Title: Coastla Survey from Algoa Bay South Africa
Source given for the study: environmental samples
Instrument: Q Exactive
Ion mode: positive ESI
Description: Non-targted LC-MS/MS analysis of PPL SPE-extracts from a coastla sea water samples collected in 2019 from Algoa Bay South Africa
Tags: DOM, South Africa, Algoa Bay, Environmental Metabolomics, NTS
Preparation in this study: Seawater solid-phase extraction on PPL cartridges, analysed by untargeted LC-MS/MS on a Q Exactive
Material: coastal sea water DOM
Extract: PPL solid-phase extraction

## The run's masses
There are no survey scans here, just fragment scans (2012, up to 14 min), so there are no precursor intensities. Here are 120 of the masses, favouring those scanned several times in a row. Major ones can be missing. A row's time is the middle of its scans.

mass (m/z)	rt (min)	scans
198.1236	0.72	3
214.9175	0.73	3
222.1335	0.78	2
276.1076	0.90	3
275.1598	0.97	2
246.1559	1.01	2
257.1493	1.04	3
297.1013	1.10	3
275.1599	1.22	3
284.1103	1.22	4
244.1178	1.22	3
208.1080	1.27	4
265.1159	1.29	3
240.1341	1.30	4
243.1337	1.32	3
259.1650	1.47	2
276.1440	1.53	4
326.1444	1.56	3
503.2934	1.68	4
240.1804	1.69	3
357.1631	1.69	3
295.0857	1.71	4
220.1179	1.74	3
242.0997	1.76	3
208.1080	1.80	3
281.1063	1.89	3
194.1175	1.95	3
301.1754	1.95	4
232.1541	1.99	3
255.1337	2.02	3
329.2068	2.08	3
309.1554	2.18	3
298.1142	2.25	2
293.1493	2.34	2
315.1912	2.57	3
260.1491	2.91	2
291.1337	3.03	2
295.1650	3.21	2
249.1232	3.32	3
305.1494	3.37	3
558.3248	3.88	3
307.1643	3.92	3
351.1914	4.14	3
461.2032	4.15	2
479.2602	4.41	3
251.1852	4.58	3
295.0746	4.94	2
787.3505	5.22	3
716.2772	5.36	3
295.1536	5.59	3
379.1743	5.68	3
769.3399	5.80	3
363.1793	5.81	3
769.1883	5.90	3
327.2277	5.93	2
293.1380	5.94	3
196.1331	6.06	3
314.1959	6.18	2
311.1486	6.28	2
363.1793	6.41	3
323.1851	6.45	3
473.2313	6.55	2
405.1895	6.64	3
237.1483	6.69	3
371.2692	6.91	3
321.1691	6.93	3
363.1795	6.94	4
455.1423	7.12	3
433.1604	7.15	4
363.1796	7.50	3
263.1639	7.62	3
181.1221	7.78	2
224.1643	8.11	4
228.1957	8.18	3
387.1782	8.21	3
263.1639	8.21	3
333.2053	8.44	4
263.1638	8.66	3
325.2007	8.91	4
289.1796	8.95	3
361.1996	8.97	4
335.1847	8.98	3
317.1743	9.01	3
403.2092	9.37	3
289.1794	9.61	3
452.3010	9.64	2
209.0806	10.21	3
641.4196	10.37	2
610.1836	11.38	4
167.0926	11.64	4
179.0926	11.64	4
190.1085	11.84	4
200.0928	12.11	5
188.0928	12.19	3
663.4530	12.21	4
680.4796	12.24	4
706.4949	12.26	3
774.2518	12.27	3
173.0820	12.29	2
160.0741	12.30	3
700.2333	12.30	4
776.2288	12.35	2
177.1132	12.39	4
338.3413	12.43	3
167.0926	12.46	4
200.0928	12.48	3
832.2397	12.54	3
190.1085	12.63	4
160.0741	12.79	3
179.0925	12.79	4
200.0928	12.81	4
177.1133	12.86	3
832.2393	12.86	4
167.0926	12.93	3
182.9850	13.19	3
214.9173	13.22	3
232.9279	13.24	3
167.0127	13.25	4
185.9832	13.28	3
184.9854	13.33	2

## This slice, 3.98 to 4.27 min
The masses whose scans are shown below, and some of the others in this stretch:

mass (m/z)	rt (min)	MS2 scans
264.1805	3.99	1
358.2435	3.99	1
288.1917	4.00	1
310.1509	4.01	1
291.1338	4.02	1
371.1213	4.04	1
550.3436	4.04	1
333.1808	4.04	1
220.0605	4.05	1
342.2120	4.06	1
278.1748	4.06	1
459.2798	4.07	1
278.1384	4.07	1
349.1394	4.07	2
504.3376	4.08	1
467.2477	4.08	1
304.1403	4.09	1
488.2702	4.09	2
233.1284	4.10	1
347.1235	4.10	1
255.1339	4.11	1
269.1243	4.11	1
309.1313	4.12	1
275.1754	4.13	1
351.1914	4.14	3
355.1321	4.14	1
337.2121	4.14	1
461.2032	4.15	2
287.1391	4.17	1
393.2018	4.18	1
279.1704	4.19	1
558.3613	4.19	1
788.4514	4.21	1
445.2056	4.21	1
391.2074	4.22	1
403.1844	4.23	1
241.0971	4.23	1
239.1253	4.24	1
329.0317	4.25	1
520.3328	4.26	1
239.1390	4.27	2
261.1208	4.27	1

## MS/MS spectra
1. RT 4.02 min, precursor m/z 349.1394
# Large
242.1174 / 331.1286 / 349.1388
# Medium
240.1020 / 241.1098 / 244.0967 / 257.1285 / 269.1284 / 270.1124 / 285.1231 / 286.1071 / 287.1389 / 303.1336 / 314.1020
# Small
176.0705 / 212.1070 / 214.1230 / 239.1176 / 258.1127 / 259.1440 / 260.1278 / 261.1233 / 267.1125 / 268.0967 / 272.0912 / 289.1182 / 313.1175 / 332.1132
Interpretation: Composition C17H21N2O6+; not identified further. Confidence 0.99.
Annotated peaks: m/z 176.0705 C10H10NO2+; m/z 212.1070 C14H14NO+; m/z 240.1020 C15H14NO2+; m/z 242.1174 C15H16NO2+; m/z 244.0967 C14H14NO3+; m/z 257.1285 C15H17N2O2+ (C2H4O4 lost); m/z 258.1127 C15H16NO3+ (C2H5NO3 lost); m/z 259.1440 C15H19N2O2+ (C2H2O4 lost); m/z 261.1233 C14H17N2O3+ (C3H4O3 lost); m/z 268.0967 C16H14NO3+; m/z 269.1284 C16H17N2O2+ (CH4O4 lost); m/z 270.1124 C16H16NO3+ (CH5NO3 lost); m/z 285.1231 C16H17N2O3+ (CH2O2 + H2O lost); m/z 286.1071 C16H16NO4+ (CH5NO2 lost); m/z 287.1389 C16H19N2O3+ (CH2O3 lost); m/z 289.1182 C15H17N2O4+ (C2H4O2 lost); m/z 303.1336 C16H19N2O4+ (CH2O2 lost); m/z 314.1020 C17H16NO5+ (H2O + NH3 lost); m/z 331.1286 C17H19N2O5+ (H2O lost); m/z 349.1388 C17H21N2O6+ precursor

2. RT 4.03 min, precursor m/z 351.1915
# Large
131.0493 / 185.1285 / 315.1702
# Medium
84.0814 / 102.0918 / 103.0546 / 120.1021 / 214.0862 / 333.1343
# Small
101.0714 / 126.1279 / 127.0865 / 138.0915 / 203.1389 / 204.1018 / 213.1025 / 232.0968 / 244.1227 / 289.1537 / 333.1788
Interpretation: C18H27N2O5+; most likely C18H26N2O5 as [M+H]+. No structure assigned. Confidence 0.93.
Annotated peaks: m/z 84.0814 C5H10N+; m/z 102.0918 C5H12NO+; m/z 103.0546 C8H7+; m/z 120.1021 C5H14NO2+; m/z 131.0493 C9H7O+; m/z 185.1285 C9H17N2O2+; m/z 232.0968 C13H14NO3+; m/z 315.1702 C18H23N2O3+ (2 H2O lost)

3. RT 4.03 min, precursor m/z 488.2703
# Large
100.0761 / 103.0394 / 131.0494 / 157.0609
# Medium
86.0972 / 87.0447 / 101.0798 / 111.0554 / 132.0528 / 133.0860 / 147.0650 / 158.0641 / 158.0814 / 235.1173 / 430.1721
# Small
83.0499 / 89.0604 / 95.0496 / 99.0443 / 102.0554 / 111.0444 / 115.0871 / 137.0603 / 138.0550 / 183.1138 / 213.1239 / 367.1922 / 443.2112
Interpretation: Low-mass fragments fit 158.0814 C7H12NO3+, 157.0609 C6H9N2O3+, 138.0550 C7H8NO2+, 137.0603 C8H9O2+, 133.0860 C6H13O3+, 115.0871 C5H11N2O+, 111.0554 C5H7N2O+, 111.0444 C6H7O2+, 103.0394 C4H7O3+, 102.0554 C4H8NO2+, 100.0761 C5H10NO+, 99.0443 C5H7O2+, 95.0496 C6H7O+, 89.0604 C4H9O2+, 87.0447 C4H7O2+, 83.0499 C5H7O+. Formula: undetermined. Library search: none.

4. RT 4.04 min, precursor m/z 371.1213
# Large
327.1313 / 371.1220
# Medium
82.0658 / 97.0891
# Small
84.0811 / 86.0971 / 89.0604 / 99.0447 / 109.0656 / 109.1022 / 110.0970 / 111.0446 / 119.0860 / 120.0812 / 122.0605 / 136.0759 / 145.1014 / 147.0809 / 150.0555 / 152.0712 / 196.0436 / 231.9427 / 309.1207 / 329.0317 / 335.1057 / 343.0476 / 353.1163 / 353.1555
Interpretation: Composition C17H20N2NaO6+; not identified further. Another ion of the same compound would help confirm this. Confidence 0.97.
Annotated peaks: m/z 82.0658 C5H8N+; m/z 84.0811 C5H10N+; m/z 86.0971 C5H12N+; m/z 89.0604 C4H9O2+; m/z 99.0447 C5H7O2+; m/z 109.0656 C7H9O+; m/z 109.1022 C8H13+; m/z 110.0970 C7H12N+; m/z 111.0446 C6H7O2+; m/z 119.0860 C9H11+; m/z 120.0812 C8H10N+; m/z 122.0605 C7H8NO+; m/z 136.0759 C8H10NO+; m/z 145.1014 C11H13+; m/z 147.0809 C10H11O+; m/z 150.0555 C8H8NO2+; m/z 152.0712 C8H10NO2+; m/z 309.1207 C16H18N2NaO3+ (CH2O3 lost); m/z 327.1313 C16H20N2NaO4+ (CO2 lost); m/z 371.1220 C17H20N2NaO6+ precursor

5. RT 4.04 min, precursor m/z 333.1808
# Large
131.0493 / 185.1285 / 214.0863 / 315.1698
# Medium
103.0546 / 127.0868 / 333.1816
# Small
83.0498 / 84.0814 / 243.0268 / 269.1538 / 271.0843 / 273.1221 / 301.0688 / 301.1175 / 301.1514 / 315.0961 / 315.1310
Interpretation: Composition C18H25N2O4+; not identified further. Another ion of the same compound would help confirm this. Confidence 0.94.
Annotated peaks: m/z 84.0814 C5H10N+; m/z 103.0546 C8H7+; m/z 127.0868 C6H11N2O+; m/z 131.0493 C9H7O+; m/z 185.1285 C9H17N2O2+; m/z 214.0863 C13H12NO2+; m/z 333.1816 C18H25N2O4+ precursor

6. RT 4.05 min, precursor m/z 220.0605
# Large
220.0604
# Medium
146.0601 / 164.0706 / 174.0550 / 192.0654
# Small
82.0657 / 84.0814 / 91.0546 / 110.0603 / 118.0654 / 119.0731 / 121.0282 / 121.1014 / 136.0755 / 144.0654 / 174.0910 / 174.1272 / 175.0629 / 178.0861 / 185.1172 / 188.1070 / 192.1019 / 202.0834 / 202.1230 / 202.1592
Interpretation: Composition C11H10NO4+; not identified further. Confidence 0.99.
Annotated peaks: m/z 91.0546 C7H7+; m/z 118.0654 C8H8N+; m/z 136.0755 C8H10NO+ (C3O3 lost); m/z 146.0601 C9H8NO+ (C2H2O3 lost); m/z 164.0706 C9H10NO2+ (C2O2 lost); m/z 174.0550 C10H8NO2+ (CH2O2 lost); m/z 175.0629 C10H9NO2+•; m/z 192.0654 C10H10NO3+ (CO lost); m/z 220.0604 C11H10NO4+ precursor
Possible structures for C11H9NO4 [M+H]+ (probability): 2-(1-methyl-2,3-dioxoindol-5-yl)acetic acid, CN1C(=O)C(=O)c2cc(CC(=O)O)ccc21: 0.10; something else: 0.90

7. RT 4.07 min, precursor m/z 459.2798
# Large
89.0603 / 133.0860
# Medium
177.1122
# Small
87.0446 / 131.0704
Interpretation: Composition C20H43O11+; not identified further. Confidence 0.99. Likely class: Organooxygen compounds.
Annotated peaks: m/z 87.0446 C4H7O2+; m/z 89.0603 C4H9O2+; m/z 133.0860 C6H13O3+; m/z 177.1122 C8H17O4+

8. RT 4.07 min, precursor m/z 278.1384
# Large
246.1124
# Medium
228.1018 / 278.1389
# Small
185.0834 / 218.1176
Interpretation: C15H20NO4+; most likely C15H19NO4 as [M+H]+. No structure assigned. Confidence 0.88.
Annotated peaks: m/z 228.1018 C14H14NO2+; m/z 246.1124 C14H16NO3+ (CH4O lost); m/z 278.1389 C15H20NO4+ precursor

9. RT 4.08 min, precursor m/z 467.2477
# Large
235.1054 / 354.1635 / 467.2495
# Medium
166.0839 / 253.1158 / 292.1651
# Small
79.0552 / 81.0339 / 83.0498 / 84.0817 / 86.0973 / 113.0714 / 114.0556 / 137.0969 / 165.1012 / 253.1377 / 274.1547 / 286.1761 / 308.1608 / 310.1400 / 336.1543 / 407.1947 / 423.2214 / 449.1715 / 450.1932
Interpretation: Ion formula probably C20H36N4NaO7+. Confidence 0.64.
Annotated peaks: m/z 79.0552 C6H7+; m/z 83.0498 C5H7O+; m/z 84.0817 C5H10N+; m/z 86.0973 C5H12N+; m/z 113.0714 C5H9N2O+; m/z 114.0556 C5H8NO2+; m/z 137.0969 C9H13O+; m/z 166.0839 C7H13NNaO2+; m/z 235.1054 C10H16N2NaO3+; m/z 286.1761 C13H24N3O4+; m/z 308.1608 C15H22N3O4+; m/z 310.1400 C14H20N3O5+; m/z 336.1543 C14H23N3NaO5+; m/z 354.1635 C14H25N3NaO6+; m/z 423.2214 C18H32N4NaO6+ (C2H4O lost); m/z 467.2495 C20H36N4NaO7+ precursor

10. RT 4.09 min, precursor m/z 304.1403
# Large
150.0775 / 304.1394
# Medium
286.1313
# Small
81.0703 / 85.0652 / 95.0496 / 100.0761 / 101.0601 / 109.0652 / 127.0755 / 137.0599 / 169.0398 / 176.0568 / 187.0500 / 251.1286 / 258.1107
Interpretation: Ion C14H18N5O3+; neutral C14H17N5O3, RDBE 9; structure open.
Annotated peaks: m/z 100.0761 C5H10NO+; m/z 101.0601 C5H9O2+; m/z 150.0775 C6H8N5+; m/z 176.0568 C7H6N5O+; m/z 286.1313 C14H16N5O2+ (H2O lost); m/z 304.1394 C14H18N5O3+ precursor

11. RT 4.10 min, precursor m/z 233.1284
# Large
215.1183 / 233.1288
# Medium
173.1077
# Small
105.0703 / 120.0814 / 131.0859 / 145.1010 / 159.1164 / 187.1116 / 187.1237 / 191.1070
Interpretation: Composition C13H17N2O2+; not identified further. Confidence 0.99.
Annotated peaks: m/z 173.1077 C11H13N2+ (C2H4O2 lost); m/z 215.1183 C13H15N2O+ (H2O lost); m/z 233.1288 C13H17N2O2+ precursor

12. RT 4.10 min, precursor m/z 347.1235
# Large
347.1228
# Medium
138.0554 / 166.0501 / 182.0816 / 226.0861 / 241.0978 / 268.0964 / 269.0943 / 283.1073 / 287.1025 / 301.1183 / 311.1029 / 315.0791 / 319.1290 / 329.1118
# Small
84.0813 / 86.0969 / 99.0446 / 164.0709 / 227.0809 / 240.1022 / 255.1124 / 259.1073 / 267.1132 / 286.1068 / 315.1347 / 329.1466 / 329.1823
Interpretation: C17H19N2O6+; most likely C17H18N2O6 as [M+H]+. No structure assigned. Confidence 0.72.
Annotated peaks: m/z 84.0813 C5H10N+; m/z 86.0969 C5H12N+; m/z 99.0446 C5H7O2+; m/z 138.0554 C7H8NO2+; m/z 164.0709 C9H10NO2+; m/z 166.0501 C8H8NO3+; m/z 182.0816 C9H12NO3+; m/z 226.0861 C14H12NO2+; m/z 240.1022 C15H14NO2+; m/z 241.0978 C14H13N2O2+; m/z 267.1132 C16H15N2O2+ (CH4O4 lost); m/z 287.1025 C15H15N2O4+ (C2H4O2 lost); m/z 301.1183 C16H17N2O4+ (CH2O2 lost); m/z 311.1029 C17H15N2O4+ (2 H2O lost); m/z 319.1290 C16H19N2O5+ (CO lost); m/z 347.1228 C17H19N2O6+ precursor
Possible structures for C17H18N2O6 [M+H]+ (probability): O=Cc1cc(CCC(=O)O)c(Cc2[nH]c(C=O)cc2CCC(=O)O)[nH]1: 0.15; Miraxanthin V, O=C(O)C1=CC(=CC=NCCc2ccc(O)c(O)c2)CC(C(=O)O)N1: 0.07; something else: 0.78

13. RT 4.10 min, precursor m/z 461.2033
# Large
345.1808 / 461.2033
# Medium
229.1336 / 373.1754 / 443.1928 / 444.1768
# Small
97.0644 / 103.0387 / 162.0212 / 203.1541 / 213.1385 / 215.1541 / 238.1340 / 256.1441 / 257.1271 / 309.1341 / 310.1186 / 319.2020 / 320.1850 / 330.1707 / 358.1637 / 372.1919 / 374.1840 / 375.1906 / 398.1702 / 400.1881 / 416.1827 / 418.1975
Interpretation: C22H29N4O7+; most likely C22H28N4O7 as [M+H]+. No structure assigned. Confidence 0.84. Likely class: Pteridines and derivatives.
Annotated peaks: m/z 203.1541 C13H19N2+; m/z 213.1385 C14H17N2+; m/z 215.1541 C14H19N2+; m/z 229.1336 C14H17N2O+; m/z 238.1340 C15H16N3+; m/z 256.1441 C15H18N3O+; m/z 309.1341 C16H21O6+; m/z 310.1186 C17H16N3O3+; m/z 345.1808 C19H25N2O4+; m/z 373.1754 C20H25N2O5+ (C2H4N2O2 lost); m/z 416.1827 C21H26N3O6+ (CH3NO lost); m/z 418.1975 C21H28N3O6+ (HNCO lost); m/z 443.1928 C22H27N4O6+ (H2O lost); m/z 444.1768 C22H26N3O7+ (NH3 lost); m/z 461.2033 C22H29N4O7+ precursor

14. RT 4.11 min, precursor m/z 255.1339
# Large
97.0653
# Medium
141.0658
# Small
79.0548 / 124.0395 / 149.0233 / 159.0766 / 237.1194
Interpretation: Composition C12H19N2O4+; not identified further. Confidence 0.97.
Annotated peaks: m/z 79.0548 C6H7+; m/z 97.0653 C6H9O+; m/z 124.0395 C6H6NO2+; m/z 141.0658 C6H9N2O2+

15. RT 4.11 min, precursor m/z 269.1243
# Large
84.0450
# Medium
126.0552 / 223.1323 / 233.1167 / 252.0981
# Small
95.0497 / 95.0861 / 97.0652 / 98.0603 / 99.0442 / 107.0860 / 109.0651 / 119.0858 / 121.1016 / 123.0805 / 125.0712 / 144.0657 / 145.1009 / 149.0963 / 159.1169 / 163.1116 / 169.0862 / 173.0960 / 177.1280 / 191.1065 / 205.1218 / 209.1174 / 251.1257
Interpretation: C11H17N4O4+; most likely C11H16N4O4 as [M+H]+. No structure assigned. Confidence 0.79.
Annotated peaks: m/z 84.0450 C4H6NO+; m/z 107.0860 C8H11+; m/z 109.0651 C7H9O+; m/z 123.0805 C8H11O+; m/z 126.0552 C6H8NO2+; m/z 144.0657 C6H10NO3+; m/z 252.0981 C11H14N3O4+ (NH3 lost)

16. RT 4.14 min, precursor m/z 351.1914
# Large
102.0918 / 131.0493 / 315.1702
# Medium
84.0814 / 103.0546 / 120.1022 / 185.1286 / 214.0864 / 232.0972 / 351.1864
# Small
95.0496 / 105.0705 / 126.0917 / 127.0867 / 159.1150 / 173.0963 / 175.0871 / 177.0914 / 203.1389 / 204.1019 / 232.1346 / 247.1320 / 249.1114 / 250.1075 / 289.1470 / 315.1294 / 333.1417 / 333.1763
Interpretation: C18H27N2O5+; most likely C18H26N2O5 as [M+H]+. No structure assigned. Confidence 0.92. Likely class: Carboxylic acids and derivatives.
Annotated peaks: m/z 84.0814 C5H10N+; m/z 102.0918 C5H12NO+; m/z 103.0546 C8H7+; m/z 120.1022 C5H14NO2+; m/z 131.0493 C9H7O+; m/z 185.1286 C9H17N2O2+; m/z 203.1389 C9H19N2O3+; m/z 204.1019 C12H14NO2+; m/z 232.0972 C13H14NO3+; m/z 315.1702 C18H23N2O3+ (2 H2O lost)

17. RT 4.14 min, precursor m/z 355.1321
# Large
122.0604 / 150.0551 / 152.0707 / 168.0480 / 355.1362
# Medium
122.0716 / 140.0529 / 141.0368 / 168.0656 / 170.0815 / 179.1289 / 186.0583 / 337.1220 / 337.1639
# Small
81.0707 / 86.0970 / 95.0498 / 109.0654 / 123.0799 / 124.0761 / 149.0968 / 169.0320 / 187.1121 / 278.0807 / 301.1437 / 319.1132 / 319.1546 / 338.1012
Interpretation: C16H23N2O5S+; most likely C16H22N2O5S as [M+H]+. No structure assigned. Confidence 0.82.
Annotated peaks: m/z 95.0498 C6H7O+; m/z 109.0654 C7H9O+; m/z 122.0604 C7H8NO+; m/z 123.0799 C8H11O+; m/z 140.0529 C7H10NS+; m/z 141.0368 C7H9OS+; m/z 150.0551 C8H8NO2+; m/z 152.0707 C8H10NO2+; m/z 168.0480 C8H10NOS+; m/z 168.0656 C8H10NO3+; m/z 169.0320 C8H9O2S+; m/z 170.0815 C8H12NO3+; m/z 179.1289 C8H19O4+; m/z 186.0583 C8H12NO2S+; m/z 337.1220 C16H21N2O4S+ (H2O lost); m/z 355.1362 C16H23N2O5S+ precursor

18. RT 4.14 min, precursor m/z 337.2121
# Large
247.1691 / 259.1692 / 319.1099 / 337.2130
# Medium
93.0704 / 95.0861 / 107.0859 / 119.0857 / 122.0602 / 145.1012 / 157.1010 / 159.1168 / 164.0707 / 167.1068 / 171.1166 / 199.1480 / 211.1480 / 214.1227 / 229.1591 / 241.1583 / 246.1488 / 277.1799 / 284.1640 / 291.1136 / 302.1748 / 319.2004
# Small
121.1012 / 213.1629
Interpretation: Ion formula probably C18H29N2O4+. Confidence 0.60.
Annotated peaks: m/z 93.0704 C7H9+; m/z 95.0861 C7H11+; m/z 107.0859 C8H11+; m/z 119.0857 C9H11+; m/z 121.1012 C9H13+; m/z 122.0602 C7H8NO+; m/z 145.1012 C11H13+; m/z 157.1010 C12H13+; m/z 159.1168 C12H15+; m/z 164.0707 C9H10NO2+; m/z 167.1068 C10H15O2+; m/z 171.1166 C13H15+; m/z 199.1480 C15H19+; m/z 211.1480 C16H19+; m/z 229.1591 C16H21O+; m/z 241.1583 C17H21O+; m/z 246.1488 C15H20NO2+ (C3H9NO2 lost); m/z 247.1691 C16H23O2+ (C2H6N2O2 lost); m/z 259.1692 C17H23O2+ (CH6N2O2 lost); m/z 277.1799 C17H25O3+ (CH4N2O lost); m/z 302.1748 C18H24NO3+ (H2O + NH3 lost); m/z 337.2130 C18H29N2O4+ precursor

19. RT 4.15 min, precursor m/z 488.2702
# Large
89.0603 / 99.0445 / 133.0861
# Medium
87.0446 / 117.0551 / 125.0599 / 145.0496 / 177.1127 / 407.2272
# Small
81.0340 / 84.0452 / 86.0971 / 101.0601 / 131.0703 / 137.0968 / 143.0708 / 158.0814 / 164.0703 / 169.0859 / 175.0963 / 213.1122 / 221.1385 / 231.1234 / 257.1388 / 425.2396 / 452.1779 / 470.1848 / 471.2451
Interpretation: Ion formula probably C20H42NO12+. Confidence 0.65.
Annotated peaks: m/z 81.0340 C5H5O+; m/z 87.0446 C4H7O2+; m/z 89.0603 C4H9O2+; m/z 99.0445 C5H7O2+; m/z 101.0601 C5H9O2+; m/z 117.0551 C5H9O3+; m/z 125.0599 C7H9O2+; m/z 131.0703 C6H11O3+; m/z 133.0861 C6H13O3+; m/z 143.0708 C7H11O3+; m/z 145.0496 C6H9O4+; m/z 158.0814 C7H12NO3+; m/z 177.1127 C8H17O4+; m/z 231.1234 C11H19O5+; m/z 407.2272 C19H35O9+; m/z 471.2451 C20H39O12+ (NH3 lost)

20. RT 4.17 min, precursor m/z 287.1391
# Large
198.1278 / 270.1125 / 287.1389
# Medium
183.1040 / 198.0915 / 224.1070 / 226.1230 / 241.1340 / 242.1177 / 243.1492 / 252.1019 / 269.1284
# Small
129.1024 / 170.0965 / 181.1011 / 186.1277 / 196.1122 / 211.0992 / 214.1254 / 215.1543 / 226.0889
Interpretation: Composition C16H19N2O3+; not identified further. Confidence 1.00.
Annotated peaks: m/z 196.1122 C14H14N+ (C2H5NO3 lost); m/z 198.0915 C13H12NO+ (C3H7NO2 lost); m/z 198.1278 C14H16N+ (C2H3NO3 lost); m/z 224.1070 C15H14NO+ (CH5NO2 lost); m/z 226.1230 C15H16NO+ (CH3NO2 lost); m/z 241.1340 C15H17N2O+ (CH2O2 lost); m/z 242.1177 C15H16NO2+ (CH3NO lost); m/z 243.1492 C15H19N2O+ (CO2 lost); m/z 252.1019 C16H14NO2+ (H2O + NH3 lost); m/z 269.1284 C16H17N2O2+ (H2O lost); m/z 270.1125 C16H16NO3+ (NH3 lost); m/z 287.1389 C16H19N2O3+ precursor

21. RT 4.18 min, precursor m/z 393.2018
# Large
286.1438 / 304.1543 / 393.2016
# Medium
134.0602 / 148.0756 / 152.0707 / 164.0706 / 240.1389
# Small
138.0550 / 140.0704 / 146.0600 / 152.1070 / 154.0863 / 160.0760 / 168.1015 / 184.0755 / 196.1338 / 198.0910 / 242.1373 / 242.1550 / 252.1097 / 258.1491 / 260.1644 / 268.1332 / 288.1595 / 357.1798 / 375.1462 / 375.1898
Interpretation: C20H29N2O6+; most likely C20H28N2O6 as [M+H]+. No structure assigned. Confidence 0.76.
Annotated peaks: m/z 134.0602 C8H8NO+; m/z 138.0550 C7H8NO2+; m/z 146.0600 C9H8NO+; m/z 148.0756 C9H10NO+; m/z 152.0707 C8H10NO2+; m/z 152.1070 C9H14NO+; m/z 154.0863 C8H12NO2+; m/z 160.0760 C10H10NO+; m/z 164.0706 C9H10NO2+; m/z 168.1015 C9H14NO2+; m/z 240.1389 C16H18NO+; m/z 258.1491 C16H20NO2+; m/z 260.1644 C16H22NO2+; m/z 268.1332 C17H18NO2+; m/z 286.1438 C17H20NO3+; m/z 288.1595 C17H22NO3+; m/z 304.1543 C17H22NO4+ (C3H7NO2 lost); m/z 393.2016 C20H29N2O6+ precursor

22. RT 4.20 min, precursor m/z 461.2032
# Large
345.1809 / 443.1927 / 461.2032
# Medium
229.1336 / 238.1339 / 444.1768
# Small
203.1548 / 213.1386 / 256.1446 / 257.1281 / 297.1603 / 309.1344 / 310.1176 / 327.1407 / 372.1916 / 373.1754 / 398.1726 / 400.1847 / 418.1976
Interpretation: C22H29N4O7+; most likely C22H28N4O7 as [M+H]+. No structure assigned. Confidence 0.85. Likely class: Pteridines and derivatives.
Annotated peaks: m/z 213.1386 C14H17N2+; m/z 229.1336 C14H17N2O+; m/z 238.1339 C15H16N3+; m/z 256.1446 C15H18N3O+; m/z 345.1809 C19H25N2O4+; m/z 372.1916 C20H26N3O4+ (C2H3NO3 lost); m/z 373.1754 C20H25N2O5+ (C2H4N2O2 lost); m/z 418.1976 C21H28N3O6+ (HNCO lost); m/z 443.1927 C22H27N4O6+ (H2O lost); m/z 444.1768 C22H26N3O7+ (NH3 lost); m/z 461.2032 C22H29N4O7+ precursor

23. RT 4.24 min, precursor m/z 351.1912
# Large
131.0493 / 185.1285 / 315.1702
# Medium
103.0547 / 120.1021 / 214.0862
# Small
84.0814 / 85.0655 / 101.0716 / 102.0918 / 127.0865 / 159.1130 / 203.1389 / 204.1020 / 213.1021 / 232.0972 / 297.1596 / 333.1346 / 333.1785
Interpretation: C18H27N2O5+; most likely C18H26N2O5 as [M+H]+. No structure assigned. Confidence 0.93.
Annotated peaks: m/z 84.0814 C5H10N+; m/z 102.0918 C5H12NO+; m/z 103.0547 C8H7+; m/z 120.1021 C5H14NO2+; m/z 127.0865 C6H11N2O+; m/z 131.0493 C9H7O+; m/z 185.1285 C9H17N2O2+; m/z 315.1702 C18H23N2O3+ (2 H2O lost)

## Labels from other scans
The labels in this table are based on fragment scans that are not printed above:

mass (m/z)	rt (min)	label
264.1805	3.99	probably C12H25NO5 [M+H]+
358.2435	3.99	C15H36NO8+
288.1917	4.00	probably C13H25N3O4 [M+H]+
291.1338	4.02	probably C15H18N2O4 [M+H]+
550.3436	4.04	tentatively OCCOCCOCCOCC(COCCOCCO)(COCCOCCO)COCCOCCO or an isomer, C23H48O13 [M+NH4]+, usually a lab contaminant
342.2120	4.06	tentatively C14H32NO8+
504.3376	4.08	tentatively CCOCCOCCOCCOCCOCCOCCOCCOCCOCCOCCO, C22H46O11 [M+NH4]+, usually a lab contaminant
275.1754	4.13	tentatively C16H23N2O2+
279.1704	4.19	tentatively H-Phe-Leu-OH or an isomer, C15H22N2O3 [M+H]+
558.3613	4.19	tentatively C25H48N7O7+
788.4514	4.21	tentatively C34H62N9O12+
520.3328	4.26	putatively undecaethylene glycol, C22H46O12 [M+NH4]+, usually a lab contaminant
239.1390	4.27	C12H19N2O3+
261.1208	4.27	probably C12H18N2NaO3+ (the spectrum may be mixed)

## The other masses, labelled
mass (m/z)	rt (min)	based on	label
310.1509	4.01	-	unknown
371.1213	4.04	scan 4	probably C17H20N2NaO6+
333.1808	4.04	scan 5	probably C18H25N2O4+
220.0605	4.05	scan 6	C11H10NO4+
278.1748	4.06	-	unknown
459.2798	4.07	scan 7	C20H43O11+, in a PEG-type series, so probably a contaminant
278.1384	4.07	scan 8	probably C15H19NO4 [M+H]+
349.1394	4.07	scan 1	C17H21N2O6+
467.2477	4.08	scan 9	tentatively C20H36N4NaO7+
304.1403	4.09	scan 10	C14H18N5O3+
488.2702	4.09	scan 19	tentatively C20H42NO12+
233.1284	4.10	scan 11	C13H17N2O2+
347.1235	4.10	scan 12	probably C17H18N2O6 [M+H]+
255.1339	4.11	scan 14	C12H19N2O4+
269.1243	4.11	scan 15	probably C11H16N4O4 [M+H]+
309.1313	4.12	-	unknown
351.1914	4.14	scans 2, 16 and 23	probably C18H26N2O5 [M+H]+
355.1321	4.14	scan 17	probably C16H22N2O5S [M+H]+
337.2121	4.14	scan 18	tentatively C18H29N2O4+
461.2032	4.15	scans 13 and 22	probably C22H28N4O7 [M+H]+
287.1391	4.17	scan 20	C16H19N2O3+
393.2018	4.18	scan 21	probably C20H28N2O6 [M+H]+
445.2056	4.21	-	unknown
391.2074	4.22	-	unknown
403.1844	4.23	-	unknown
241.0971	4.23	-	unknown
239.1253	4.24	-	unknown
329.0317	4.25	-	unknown